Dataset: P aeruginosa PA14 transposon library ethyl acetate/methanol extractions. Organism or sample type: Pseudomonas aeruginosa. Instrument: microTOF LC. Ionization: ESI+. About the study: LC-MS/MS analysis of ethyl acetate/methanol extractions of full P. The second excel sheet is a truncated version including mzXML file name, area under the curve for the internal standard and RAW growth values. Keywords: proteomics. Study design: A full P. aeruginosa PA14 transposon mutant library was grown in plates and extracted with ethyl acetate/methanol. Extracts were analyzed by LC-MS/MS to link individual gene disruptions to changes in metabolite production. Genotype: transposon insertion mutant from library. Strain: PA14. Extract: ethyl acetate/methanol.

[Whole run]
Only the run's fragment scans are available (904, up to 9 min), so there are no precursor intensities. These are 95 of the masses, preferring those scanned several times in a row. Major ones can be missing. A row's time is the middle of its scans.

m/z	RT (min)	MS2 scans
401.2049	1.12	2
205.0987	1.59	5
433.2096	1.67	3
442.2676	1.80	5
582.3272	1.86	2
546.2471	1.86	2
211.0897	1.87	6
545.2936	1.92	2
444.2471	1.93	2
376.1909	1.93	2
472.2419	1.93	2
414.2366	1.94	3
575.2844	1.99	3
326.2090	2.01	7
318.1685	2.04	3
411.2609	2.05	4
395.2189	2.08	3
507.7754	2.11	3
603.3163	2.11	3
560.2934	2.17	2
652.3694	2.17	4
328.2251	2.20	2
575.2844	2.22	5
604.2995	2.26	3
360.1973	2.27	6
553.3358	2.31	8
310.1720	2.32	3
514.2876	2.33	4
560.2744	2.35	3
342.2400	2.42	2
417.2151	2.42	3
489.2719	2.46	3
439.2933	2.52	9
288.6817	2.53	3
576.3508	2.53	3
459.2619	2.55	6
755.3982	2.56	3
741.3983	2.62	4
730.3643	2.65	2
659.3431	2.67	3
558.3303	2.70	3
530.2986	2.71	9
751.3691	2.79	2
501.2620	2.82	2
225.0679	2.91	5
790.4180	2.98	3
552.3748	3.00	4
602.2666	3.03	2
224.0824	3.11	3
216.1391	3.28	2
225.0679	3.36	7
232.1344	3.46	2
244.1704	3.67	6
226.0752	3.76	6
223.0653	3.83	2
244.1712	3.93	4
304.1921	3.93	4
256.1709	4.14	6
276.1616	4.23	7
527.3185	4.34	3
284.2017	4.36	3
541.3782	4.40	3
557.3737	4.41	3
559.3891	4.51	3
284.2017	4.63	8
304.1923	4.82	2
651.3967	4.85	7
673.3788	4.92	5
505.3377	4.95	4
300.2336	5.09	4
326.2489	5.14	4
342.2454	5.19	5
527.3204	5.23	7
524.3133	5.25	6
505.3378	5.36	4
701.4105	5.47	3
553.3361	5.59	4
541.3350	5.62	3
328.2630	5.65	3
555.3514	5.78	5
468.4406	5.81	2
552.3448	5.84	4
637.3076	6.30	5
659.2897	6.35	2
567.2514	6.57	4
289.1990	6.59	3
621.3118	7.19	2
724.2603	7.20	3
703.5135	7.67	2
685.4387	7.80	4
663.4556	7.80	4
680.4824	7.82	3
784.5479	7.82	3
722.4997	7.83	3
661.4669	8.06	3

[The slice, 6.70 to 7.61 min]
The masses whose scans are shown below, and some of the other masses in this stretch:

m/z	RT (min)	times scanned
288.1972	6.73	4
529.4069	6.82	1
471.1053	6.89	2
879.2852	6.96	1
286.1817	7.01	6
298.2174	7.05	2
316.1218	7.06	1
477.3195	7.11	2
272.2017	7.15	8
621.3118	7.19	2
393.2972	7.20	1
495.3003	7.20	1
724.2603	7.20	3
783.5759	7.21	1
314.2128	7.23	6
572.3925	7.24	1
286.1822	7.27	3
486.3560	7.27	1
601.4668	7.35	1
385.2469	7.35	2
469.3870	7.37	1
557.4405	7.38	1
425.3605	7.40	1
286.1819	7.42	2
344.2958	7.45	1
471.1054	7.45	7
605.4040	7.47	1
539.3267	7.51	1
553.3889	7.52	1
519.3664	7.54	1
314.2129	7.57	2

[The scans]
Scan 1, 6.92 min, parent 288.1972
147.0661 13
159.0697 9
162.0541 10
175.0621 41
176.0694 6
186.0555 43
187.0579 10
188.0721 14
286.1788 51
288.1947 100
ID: Probably not a sample metabolite as such: calcium adduct ion, CaC17H30N+.

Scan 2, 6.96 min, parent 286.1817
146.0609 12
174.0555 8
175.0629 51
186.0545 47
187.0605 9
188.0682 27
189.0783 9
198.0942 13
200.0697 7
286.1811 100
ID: Probably not a sample metabolite as such: calcium adduct ion, CaC15H29NNa+.

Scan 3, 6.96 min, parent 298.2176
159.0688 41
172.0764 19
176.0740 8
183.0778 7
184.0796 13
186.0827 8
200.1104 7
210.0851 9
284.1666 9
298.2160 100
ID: Ion formula probably C20H28NO+.

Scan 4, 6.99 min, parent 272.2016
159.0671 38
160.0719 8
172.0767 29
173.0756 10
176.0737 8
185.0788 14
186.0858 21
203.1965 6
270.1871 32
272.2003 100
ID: Composition C18H26NO+; not identified further. This scan alone may not settle the call.

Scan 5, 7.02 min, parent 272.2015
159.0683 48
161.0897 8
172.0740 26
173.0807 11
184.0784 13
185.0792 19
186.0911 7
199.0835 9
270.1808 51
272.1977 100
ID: Composition C18H26NO+; not identified further. This scan alone may not settle the call.

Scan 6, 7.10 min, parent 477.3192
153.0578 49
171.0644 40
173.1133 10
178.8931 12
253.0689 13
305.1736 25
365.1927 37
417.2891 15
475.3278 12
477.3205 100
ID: Ion formula probably C26H46NaO6+. This scan alone may not settle the call.

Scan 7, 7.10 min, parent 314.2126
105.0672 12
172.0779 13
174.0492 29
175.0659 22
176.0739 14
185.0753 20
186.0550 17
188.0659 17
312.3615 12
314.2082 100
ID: Ion formula probably C20H28NO2+. This scan alone may not settle the call. Much of the strong signal is not assigned to this ion.

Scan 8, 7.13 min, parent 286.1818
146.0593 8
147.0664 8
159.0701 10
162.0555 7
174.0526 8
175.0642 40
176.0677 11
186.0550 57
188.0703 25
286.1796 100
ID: Probably not a sample metabolite as such: calcium adduct ion, CaC15H29NNa+.

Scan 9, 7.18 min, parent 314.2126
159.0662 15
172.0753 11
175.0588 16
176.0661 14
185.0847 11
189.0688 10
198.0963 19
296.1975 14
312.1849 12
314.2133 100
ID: Ion formula probably C20H28NO2+. This scan alone may not settle the call.

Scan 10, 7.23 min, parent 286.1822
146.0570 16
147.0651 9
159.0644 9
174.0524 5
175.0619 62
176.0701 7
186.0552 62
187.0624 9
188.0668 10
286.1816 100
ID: Probably not a sample metabolite as such: calcium adduct ion, CaC15H29NNa+.

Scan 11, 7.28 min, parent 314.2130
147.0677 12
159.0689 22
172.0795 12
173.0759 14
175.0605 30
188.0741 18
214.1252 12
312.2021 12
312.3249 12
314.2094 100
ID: Ion formula probably C20H28NO2+.

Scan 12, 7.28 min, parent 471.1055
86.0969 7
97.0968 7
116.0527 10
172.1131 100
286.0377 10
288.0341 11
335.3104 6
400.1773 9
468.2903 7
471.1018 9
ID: Ion formula probably C26H16N4NaO4+. Another ion of the same compound would help confirm this.

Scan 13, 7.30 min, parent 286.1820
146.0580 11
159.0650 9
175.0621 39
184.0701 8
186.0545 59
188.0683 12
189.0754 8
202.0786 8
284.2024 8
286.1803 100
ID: Probably not a sample metabolite as such: calcium adduct ion, CaC15H29NNa+.

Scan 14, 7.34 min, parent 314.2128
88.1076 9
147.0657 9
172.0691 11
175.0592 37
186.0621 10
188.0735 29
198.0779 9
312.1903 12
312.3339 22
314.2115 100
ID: Ion formula probably C20H28NO2+. This scan alone may not settle the call. Much of the strong signal is not assigned to this ion.

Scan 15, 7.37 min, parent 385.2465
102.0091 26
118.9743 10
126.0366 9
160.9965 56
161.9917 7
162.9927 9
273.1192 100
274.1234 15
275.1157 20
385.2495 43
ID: C19H37N4S2+; most likely C19H36N4S2 as [M+H]+. No structure assigned.
Chance of each structure for C19H36N4S2 [M+H]+: 6-(dioctylamino)-1H-1,3,5-triazine-2,4-dithione, CCCCCCCCN(CCCCCCCC)c1nc(=S)[nH]c(=S)[nH]1: 15%; 4,6-bis(octylsulfanyl)-1,3,5-triazin-2-amine, CCCCCCCCSc1nc(N)nc(SCCCCCCCC)n1: 15%; 6-[bis(2-ethylhexyl)amino]-1H-1,3,5-triazine-2,4-dithione, CCCCC(CC)CN(CC(CC)CCCC)c1nc(=S)[nH]c(=S)[nH]1: 8%; CCCCC(CC)CSc1nc(N)nc(SCC(CC)CCCC)n1 (in silico): 5%; 6-[di(octan-3-yl)amino]-1H-1,3,5-triazine-2,4-dithione, CCCCCC(CC)N(c1nc(=S)[nH]c(=S)[nH]1)C(CC)CCCCC: 3%; other: 54%
Peak assignments: m/z 118.9743 C2H3N2S2+; m/z 126.0366 C6H8NS+; m/z 273.1192 C11H21N4S2+; m/z 385.2495 C19H37N4S2+ precursor

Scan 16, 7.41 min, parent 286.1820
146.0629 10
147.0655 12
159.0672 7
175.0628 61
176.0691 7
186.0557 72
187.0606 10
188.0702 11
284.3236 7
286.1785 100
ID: C18H24NO2+; most likely C18H23NO2 as [M+H]+. No structure assigned.
Chance of each structure for C18H23NO2 [M+H]+: 1-hydroxy-2-(non-1-en-1-yl)quinolin-4-one, CCCCCCCC=Cc1cc(=O)c2ccccc2n1O: 31%; 1-hydroxy-2-[(E)-non-2-enyl]quinolin-4-one, CCCCCCC=CCc1cc(=O)c2ccccc2n1O: 5%; other: 64%
Peak assignments: m/z 186.0557 C11H8NO2+; m/z 188.0702 C11H10NO2+ (loss of C7H14); m/z 286.1785 C18H24NO2+ precursor

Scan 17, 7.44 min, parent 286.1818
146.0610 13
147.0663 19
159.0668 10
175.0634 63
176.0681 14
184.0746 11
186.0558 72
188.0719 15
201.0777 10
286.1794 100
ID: Probably not a sample metabolite as such: calcium adduct ion, CaC15H29NNa+.

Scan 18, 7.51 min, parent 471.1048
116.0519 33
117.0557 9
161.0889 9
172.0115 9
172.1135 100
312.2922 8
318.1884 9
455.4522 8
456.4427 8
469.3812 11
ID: Ion formula probably C26H16N4NaO4+. Another ion of the same compound would help confirm this.

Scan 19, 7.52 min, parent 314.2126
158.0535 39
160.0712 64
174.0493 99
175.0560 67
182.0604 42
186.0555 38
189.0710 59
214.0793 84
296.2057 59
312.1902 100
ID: Ion formula probably C20H28NO2+. This scan alone may not settle the call.

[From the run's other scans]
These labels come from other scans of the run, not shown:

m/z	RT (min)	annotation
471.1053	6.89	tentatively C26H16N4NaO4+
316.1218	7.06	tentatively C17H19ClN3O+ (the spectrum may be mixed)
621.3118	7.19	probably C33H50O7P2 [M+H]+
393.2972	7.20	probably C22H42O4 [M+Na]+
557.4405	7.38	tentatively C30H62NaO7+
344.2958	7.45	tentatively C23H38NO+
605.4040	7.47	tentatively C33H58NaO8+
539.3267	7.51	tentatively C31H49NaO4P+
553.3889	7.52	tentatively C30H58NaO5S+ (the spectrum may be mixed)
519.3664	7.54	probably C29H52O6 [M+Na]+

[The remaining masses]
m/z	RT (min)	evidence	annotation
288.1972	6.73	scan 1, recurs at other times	probably a calcium adduct ion (perhaps background, or a peak's tail)
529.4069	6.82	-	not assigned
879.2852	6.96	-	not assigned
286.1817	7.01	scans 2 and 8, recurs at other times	probably a calcium adduct ion (perhaps background, or a peak's tail)
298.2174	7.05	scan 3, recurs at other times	tentatively C20H28NO+ (perhaps background, or a peak's tail)
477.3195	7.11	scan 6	tentatively C26H46NaO6+
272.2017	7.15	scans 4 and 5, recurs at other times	probably C18H26NO+ (perhaps background, or a peak's tail)
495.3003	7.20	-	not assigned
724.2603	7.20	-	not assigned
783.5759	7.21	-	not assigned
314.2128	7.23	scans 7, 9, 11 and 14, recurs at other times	tentatively C20H28NO2+ (the spectrum may be mixed) (perhaps background, or a peak's tail)
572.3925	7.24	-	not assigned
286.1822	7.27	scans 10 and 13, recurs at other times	probably a calcium adduct ion (perhaps background, or a peak's tail)
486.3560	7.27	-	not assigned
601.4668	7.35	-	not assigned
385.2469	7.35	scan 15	probably C19H36N4S2 [M+H]+
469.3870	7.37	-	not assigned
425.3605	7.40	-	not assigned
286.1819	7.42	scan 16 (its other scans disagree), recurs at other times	probably C18H23NO2 [M+H]+ (perhaps background, or a peak's tail)
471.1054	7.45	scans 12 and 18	tentatively C26H16N4NaO4+
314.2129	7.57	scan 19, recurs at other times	tentatively C20H28NO2+ (perhaps background, or a peak's tail)